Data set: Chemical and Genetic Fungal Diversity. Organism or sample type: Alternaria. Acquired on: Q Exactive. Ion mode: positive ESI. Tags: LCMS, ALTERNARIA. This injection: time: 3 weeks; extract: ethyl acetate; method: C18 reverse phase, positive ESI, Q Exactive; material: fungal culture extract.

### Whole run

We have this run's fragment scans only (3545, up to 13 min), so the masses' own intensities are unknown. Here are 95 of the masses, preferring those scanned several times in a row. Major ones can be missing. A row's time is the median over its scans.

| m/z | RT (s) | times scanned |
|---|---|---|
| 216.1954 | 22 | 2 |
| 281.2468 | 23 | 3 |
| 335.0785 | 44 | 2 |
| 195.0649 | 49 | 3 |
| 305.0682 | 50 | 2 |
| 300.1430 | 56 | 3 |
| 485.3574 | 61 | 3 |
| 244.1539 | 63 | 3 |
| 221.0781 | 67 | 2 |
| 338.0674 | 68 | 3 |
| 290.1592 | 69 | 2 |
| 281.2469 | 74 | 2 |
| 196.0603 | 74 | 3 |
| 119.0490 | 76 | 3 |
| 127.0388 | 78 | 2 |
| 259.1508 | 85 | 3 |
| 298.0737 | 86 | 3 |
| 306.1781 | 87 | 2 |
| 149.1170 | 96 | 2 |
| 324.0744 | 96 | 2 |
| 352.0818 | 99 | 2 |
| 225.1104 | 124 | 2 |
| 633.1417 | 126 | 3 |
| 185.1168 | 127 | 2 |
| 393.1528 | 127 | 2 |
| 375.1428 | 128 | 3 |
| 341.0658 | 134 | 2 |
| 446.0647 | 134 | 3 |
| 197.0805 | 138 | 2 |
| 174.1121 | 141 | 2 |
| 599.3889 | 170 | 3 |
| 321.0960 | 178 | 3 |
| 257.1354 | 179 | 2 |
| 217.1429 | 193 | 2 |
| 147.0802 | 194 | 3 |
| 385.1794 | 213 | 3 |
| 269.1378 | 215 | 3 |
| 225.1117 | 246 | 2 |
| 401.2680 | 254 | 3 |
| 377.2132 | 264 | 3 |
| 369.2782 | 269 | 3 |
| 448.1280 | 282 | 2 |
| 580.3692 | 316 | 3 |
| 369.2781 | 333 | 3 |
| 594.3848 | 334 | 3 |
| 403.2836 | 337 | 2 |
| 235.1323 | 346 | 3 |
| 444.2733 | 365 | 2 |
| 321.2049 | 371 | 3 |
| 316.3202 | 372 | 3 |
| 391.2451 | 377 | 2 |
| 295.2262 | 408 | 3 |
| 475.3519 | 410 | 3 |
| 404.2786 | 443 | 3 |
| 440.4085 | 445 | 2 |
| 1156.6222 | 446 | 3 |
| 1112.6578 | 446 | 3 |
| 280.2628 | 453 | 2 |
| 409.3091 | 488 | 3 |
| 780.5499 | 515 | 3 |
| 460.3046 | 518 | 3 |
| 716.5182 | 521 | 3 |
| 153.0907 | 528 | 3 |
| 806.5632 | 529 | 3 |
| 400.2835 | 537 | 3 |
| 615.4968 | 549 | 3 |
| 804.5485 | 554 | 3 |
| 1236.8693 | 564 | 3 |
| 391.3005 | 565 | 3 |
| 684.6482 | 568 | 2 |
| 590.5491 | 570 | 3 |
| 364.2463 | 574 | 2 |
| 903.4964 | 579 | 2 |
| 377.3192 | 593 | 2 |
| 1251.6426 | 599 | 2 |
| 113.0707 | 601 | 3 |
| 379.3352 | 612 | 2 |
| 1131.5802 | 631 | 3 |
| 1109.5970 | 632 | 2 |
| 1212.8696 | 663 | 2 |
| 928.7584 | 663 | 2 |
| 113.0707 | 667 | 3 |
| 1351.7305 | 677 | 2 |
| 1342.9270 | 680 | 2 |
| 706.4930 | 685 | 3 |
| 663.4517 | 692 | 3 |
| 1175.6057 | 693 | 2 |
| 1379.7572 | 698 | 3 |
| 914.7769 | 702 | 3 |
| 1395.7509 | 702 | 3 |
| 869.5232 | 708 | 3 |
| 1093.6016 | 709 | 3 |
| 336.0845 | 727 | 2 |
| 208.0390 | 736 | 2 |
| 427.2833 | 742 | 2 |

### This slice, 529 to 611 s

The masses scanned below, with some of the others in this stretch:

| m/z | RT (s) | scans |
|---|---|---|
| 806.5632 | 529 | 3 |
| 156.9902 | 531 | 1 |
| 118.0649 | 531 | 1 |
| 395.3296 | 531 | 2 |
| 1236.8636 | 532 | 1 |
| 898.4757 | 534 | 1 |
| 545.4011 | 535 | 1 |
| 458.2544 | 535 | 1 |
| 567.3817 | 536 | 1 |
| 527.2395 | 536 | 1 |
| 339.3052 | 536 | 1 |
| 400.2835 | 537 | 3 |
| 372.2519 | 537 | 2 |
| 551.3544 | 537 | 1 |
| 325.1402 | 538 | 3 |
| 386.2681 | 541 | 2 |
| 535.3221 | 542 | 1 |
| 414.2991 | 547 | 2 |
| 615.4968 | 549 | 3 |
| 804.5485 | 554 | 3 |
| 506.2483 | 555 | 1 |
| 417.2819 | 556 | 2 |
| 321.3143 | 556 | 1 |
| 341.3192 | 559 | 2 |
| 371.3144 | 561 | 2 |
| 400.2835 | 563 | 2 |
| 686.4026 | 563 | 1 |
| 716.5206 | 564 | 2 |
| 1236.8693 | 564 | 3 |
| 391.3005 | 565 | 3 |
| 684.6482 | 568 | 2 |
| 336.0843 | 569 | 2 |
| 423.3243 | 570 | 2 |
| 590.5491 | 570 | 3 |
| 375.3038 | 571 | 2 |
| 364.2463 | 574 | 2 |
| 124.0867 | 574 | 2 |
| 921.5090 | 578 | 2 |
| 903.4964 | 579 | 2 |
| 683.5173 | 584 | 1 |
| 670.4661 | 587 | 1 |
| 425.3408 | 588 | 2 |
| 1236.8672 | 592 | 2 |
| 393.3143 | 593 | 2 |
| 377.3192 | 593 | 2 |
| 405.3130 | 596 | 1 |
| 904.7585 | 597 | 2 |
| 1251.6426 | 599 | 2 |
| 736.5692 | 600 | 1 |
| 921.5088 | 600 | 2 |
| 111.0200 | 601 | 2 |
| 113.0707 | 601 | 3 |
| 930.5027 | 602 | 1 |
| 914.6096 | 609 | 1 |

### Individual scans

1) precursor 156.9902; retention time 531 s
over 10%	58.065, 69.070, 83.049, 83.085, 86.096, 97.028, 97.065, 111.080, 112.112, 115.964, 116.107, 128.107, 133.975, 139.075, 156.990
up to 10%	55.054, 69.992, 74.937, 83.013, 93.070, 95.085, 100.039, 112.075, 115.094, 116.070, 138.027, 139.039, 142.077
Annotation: Formula: undetermined. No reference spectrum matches.

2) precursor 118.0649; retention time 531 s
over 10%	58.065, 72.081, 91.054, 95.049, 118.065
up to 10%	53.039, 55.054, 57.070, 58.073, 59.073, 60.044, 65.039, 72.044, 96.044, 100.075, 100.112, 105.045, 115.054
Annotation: Tentative composition C8H8N+.

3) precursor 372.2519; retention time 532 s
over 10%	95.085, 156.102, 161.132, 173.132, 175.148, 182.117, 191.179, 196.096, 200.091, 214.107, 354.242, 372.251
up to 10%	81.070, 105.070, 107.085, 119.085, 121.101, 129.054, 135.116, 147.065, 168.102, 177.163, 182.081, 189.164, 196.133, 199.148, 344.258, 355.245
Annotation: Tentative composition C23H34NO3+. A better scan would help confirm this. (p = 0.76).
Peak assignments: 81.070: C6H9+; 95.085: C7H11+; 105.070: C8H9+; 107.085: C8H11+; 119.085: C9H11+; 121.101: C9H13+; 129.054: C6H9O3+; 135.116: C10H15+; 156.102: C8H14NO2+; 161.132: C12H17+; 168.102: C9H14NO2+; 173.132: C13H17+; 175.148: C13H19+; 177.163: C13H21+; 182.081: C9H12NO3+; 182.117: C10H16NO2+; 189.164: C14H21+; 191.179: C14H23+; 196.096: C10H14NO3+; 196.133: C11H18NO2+; 199.148: C15H19+; 344.258: C22H34NO2+; 354.242: C23H32NO2+; 372.251: C23H34NO3+ precursor

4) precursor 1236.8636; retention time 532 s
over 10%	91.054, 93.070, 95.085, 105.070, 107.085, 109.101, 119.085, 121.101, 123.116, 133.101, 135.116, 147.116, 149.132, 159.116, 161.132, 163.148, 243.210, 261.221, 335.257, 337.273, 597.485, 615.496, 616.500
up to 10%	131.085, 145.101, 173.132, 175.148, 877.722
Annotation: Fragments with one fitting formula: 173.132 C13H17+, 163.148 C12H19+, 161.132 C12H17+, 159.116 C12H15+, 149.132 C11H17+, 147.116 C11H15+, 145.101 C11H13+, 135.116 C10H15+, 133.101 C10H13+, 131.085 C10H11+, 123.116 C9H15+, 121.101 C9H13+, 119.085 C9H11+, 109.101 C8H13+, 107.085 C8H11+, 105.070 C8H9+, 95.085 C7H11+, 93.070 C7H9+, 91.054 C7H7+. Formula: undetermined. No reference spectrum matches.

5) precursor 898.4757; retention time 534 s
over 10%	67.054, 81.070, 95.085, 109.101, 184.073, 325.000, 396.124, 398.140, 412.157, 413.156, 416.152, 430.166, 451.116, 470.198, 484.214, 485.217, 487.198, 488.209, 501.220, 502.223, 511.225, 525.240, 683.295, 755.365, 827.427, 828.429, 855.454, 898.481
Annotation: Fragments with one fitting formula: 109.101 C8H13+, 95.085 C7H11+, 81.070 C6H9+, 67.054 C5H7+. Formula: undetermined. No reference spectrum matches.

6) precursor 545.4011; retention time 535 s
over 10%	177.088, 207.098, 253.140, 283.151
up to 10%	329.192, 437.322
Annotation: Tentative composition C28H58NaO8+. Another ion of the same compound would help confirm this. (p = 0.60).
Peak assignments: 329.192: C15H30NaO6+

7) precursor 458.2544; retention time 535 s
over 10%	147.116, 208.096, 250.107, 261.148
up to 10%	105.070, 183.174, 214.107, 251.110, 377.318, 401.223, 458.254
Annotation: Tentative composition C26H36NO6+. (p = 0.63).
Peak assignments: 105.070: C8H9+; 147.116: C11H15+; 183.174: C12H23O+; 208.096: C11H14NO3+; 214.107: C10H16NO4+; 250.107: C13H16NO4+; 261.148: C16H21O3+; 458.254: C26H36NO6+ precursor

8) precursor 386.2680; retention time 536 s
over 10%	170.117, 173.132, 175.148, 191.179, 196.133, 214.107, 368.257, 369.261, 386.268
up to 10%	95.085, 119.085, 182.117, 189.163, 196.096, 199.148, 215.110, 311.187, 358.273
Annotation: Ion C24H36NO3+, likely [M+H]+ of C24H35NO3; structure open. (p = 0.92).
Peak assignments: 95.085: C7H11+; 119.085: C9H11+; 170.117: C9H16NO2+; 173.132: C13H17+; 175.148: C13H19+; 182.117: C10H16NO2+; 189.163: C14H21+; 191.179: C14H23+; 196.096: C10H14NO3+; 196.133: C11H18NO2+; 199.148: C15H19+; 358.273: C23H36NO2+; 368.257: C24H34NO2+; 386.268: C24H36NO3+ precursor

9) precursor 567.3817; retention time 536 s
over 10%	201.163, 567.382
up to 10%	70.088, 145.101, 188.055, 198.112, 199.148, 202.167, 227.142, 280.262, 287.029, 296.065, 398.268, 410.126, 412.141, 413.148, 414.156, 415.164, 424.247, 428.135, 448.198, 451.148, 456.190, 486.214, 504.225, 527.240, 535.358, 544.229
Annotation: Tentative composition C29H56N2NaO5S+. Another ion of the same compound would help confirm this.

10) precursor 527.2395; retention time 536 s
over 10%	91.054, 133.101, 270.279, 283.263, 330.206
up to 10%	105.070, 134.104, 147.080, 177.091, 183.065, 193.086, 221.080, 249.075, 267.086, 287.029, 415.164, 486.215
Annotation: Fragments with one fitting formula: 133.101 C10H13+, 105.070 C8H9+, 91.054 C7H7+. Formula: undetermined. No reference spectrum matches.

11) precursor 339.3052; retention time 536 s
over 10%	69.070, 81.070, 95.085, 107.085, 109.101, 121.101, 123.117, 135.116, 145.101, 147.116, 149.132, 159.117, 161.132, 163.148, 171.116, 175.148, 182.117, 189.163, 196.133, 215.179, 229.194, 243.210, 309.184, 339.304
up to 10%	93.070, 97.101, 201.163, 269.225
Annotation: Tentative composition C25H39+. (p = 0.58).
Peak assignments: 69.070: C5H9+; 81.070: C6H9+; 93.070: C7H9+; 95.085: C7H11+; 97.101: C7H13+; 107.085: C8H11+; 109.101: C8H13+; 121.101: C9H13+; 123.117: C9H15+; 135.116: C10H15+; 145.101: C11H13+; 147.116: C11H15+; 149.132: C11H17+; 159.117: C12H15+; 161.132: C12H17+; 163.148: C12H19+; 171.116: C13H15+; 175.148: C13H19+; 189.163: C14H21+; 201.163: C15H21+; 215.179: C16H23+; 229.194: C17H25+; 243.210: C18H27+; 269.225: C20H29+; 339.304: C25H39+ precursor
Possible structures for C25H42O2 [M+H-2H2O]+ (probability): 11% CC(=CCCC(C)C1CCC2(C)CC3(O)C(C)CCC3C(C)=CCC12)CO; 4% CC(=CCCC(C)C1(O)CCC(C)=CCC=C(C)CCC=C(C)CC1)CO; 85% other

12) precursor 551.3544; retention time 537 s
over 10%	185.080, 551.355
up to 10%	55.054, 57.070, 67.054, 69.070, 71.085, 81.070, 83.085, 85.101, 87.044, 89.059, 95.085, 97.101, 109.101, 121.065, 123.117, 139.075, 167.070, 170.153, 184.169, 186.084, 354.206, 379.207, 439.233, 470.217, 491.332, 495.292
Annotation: Ion C29H52NaO8+, likely [M+Na]+ of C29H52O8; structure open. A better scan would help confirm this. (p = 0.88).
Peak assignments: 55.054: C4H7+; 57.070: C4H9+; 67.054: C5H7+; 69.070: C5H9+; 71.085: C5H11+; 81.070: C6H9+; 83.085: C6H11+; 85.101: C6H13+; 87.044: C4H7O2+; 95.085: C7H11+; 97.101: C7H13+; 109.101: C8H13+; 121.065: C8H9O+; 123.117: C9H15+; 139.075: C8H11O2+; 167.070: C9H11O3+; 185.080: C9H13O4+; 379.207: C19H32NaO6+; 491.332: C27H48NaO6+; 495.292: C25H44NaO8+; 551.355: C29H52NaO8+ precursor
Possible structures for C29H52O8 [M+Na]+ (probability): 13% CCCCCCC(C)(C)c1ccc(OCCOCCOCCOCCOCCOCCOCCO)cc1; 87% other

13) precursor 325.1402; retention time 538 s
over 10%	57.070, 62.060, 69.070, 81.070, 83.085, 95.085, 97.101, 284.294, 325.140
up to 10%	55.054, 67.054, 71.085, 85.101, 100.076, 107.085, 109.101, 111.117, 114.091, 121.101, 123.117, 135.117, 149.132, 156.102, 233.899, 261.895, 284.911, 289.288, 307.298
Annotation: Tentative composition C18H22NaO4+. Another ion of the same compound would help confirm this.

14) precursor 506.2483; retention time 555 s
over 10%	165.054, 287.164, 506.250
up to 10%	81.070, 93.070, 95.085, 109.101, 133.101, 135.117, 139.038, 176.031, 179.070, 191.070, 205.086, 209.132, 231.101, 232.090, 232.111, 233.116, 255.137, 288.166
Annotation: Fragments with one fitting formula: 139.038 C7H7O3+, 135.117 C10H15+, 133.101 C10H13+, 95.085 C7H11+, 93.070 C7H9+, 81.070 C6H9+. Ranked ion formulas (unconfirmed): C25H36N3O8+, score 0.40. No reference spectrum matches.

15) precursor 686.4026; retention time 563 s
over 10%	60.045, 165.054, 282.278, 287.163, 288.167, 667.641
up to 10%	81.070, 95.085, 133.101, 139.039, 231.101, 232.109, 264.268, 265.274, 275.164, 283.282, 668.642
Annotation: Fragments with one fitting formula: 139.039 C7H7O3+, 95.085 C7H11+, 81.070 C6H9+, 60.045 C2H6NO+. Ranked ion formulas (unconfirmed): C42H56NO7+, score 0.14. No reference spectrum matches.

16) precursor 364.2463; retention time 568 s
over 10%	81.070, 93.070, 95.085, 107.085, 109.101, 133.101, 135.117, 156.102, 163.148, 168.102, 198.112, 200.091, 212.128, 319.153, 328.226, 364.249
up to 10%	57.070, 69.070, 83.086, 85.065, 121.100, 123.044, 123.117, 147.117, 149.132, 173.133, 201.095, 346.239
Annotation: Ion C21H34NO4+, likely [M+H]+ of C21H33NO4; structure open. (p = 0.86).
Peak assignments: 57.070: C4H9+; 69.070: C5H9+; 81.070: C6H9+; 83.086: C6H11+; 85.065: C5H9O+; 93.070: C7H9+; 95.085: C7H11+; 107.085: C8H11+; 109.101: C8H13+; 121.100: C9H13+; 123.044: C7H7O2+; 123.117: C9H15+; 133.101: C10H13+; 135.117: C10H15+; 147.117: C11H15+; 149.132: C11H17+; 156.102: C8H14NO2+; 163.148: C12H19+; 168.102: C9H14NO2+; 198.112: C10H16NO3+; 200.091: C9H14NO4+; 212.128: C11H18NO3+; 328.226: C21H30NO2+; 364.249: C21H34NO4+ precursor

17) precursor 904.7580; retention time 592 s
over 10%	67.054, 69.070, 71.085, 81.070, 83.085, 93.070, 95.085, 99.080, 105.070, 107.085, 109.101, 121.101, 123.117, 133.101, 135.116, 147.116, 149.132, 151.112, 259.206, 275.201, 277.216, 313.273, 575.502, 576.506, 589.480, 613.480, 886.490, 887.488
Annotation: Composition C55H102NO8+; not identified further. (p = 0.96).
Peak assignments: 67.054: C5H7+; 69.070: C5H9+; 71.085: C5H11+; 81.070: C6H9+; 83.085: C6H11+; 93.070: C7H9+; 95.085: C7H11+; 99.080: C6H11O+; 105.070: C8H9+; 107.085: C8H11+; 109.101: C8H13+; 121.101: C9H13+; 123.117: C9H15+; 133.101: C10H13+; 135.116: C10H15+; 147.116: C11H15+; 149.132: C11H17+; 151.112: C10H15O+; 259.206: C18H27O+; 275.201: C18H27O2+; 277.216: C18H29O2+; 313.273: C19H37O3+; 575.502: C37H67O4+; 589.480: C37H65O5+

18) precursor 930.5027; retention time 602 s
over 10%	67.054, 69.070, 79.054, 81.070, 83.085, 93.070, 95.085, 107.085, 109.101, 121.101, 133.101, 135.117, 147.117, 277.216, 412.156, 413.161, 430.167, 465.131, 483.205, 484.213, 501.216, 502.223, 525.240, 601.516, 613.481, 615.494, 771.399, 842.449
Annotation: Tentative composition C46H76NO18+. (p = 0.79).
Peak assignments: 67.054: C5H7+; 69.070: C5H9+; 79.054: C6H7+; 81.070: C6H9+; 83.085: C6H11+; 93.070: C7H9+; 95.085: C7H11+; 107.085: C8H11+; 109.101: C8H13+; 121.101: C9H13+; 133.101: C10H13+; 135.117: C10H15+; 147.117: C11H15+; 277.216: C18H29O2+; 465.131: C29H21O6+; 483.205: C20H35O13+; 501.216: C20H37O14+; 502.223: C30H32NO6+; 525.240: C22H39NO13+•; 601.516: C39H69O4+; 613.481: C39H65O5+; 771.399: C35H63O18+; 842.449: C42H68NO16+

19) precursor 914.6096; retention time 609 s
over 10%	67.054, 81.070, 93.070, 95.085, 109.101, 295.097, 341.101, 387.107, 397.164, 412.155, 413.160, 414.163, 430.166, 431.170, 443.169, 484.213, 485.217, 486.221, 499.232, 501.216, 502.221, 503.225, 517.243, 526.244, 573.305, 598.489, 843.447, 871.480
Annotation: Fragments with one fitting formula: 109.101 C8H13+, 95.085 C7H11+, 93.070 C7H9+, 81.070 C6H9+, 67.054 C5H7+. Formula: undetermined. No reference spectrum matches.

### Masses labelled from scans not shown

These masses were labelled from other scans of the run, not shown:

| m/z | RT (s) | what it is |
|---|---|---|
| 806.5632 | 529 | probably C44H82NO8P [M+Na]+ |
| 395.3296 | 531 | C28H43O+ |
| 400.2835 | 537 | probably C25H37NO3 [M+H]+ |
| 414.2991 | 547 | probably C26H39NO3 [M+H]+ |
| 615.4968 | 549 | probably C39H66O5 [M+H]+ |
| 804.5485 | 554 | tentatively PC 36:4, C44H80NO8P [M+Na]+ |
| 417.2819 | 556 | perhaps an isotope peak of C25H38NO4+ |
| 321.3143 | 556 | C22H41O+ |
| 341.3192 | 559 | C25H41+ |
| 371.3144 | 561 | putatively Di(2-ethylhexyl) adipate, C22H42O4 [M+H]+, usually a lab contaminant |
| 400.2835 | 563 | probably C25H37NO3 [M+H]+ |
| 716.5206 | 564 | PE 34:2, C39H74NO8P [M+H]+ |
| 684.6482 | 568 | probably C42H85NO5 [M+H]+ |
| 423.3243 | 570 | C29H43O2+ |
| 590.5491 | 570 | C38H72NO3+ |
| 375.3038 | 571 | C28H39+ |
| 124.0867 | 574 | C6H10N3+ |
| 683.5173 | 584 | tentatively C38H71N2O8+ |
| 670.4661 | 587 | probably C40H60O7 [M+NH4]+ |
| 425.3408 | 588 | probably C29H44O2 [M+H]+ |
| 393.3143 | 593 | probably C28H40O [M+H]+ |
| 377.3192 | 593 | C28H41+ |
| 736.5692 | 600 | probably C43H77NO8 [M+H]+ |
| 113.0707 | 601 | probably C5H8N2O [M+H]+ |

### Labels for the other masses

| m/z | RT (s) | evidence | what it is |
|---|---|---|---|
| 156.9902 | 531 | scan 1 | unassigned |
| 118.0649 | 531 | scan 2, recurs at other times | tentatively C8H8N+ (perhaps background, or a peak's tail) |
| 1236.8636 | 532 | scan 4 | unassigned |
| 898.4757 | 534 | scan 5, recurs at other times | unassigned (perhaps background, or a peak's tail) |
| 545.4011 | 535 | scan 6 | tentatively C28H58NaO8+ |
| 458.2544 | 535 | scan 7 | tentatively C26H36NO6+ |
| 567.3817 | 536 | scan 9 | tentatively C29H56N2NaO5S+ |
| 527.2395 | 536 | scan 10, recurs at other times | unassigned (perhaps background, or a peak's tail) |
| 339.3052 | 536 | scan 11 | tentatively C25H39+ |
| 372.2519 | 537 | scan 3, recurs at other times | tentatively C23H34NO3+ (perhaps background, or a peak's tail) |
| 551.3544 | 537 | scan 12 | probably C29H52O8 [M+Na]+ |
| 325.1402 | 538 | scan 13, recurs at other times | tentatively C18H22NaO4+ (perhaps background, or a peak's tail) |
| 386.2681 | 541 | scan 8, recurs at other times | probably C24H35NO3 [M+H]+ (perhaps background, or a peak's tail) |
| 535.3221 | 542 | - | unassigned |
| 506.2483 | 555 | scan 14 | unassigned |
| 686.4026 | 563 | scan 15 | unassigned |
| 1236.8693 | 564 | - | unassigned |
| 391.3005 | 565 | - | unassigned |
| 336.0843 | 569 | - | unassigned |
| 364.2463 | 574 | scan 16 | probably C21H33NO4 [M+H]+ |
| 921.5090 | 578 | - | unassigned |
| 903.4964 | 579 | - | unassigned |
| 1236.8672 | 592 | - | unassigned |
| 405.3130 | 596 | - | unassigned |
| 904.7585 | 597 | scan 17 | C55H102NO8+ |
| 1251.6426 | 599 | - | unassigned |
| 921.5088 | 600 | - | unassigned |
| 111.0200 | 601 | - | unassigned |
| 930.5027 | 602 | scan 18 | tentatively C46H76NO18+ |
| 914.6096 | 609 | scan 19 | unassigned |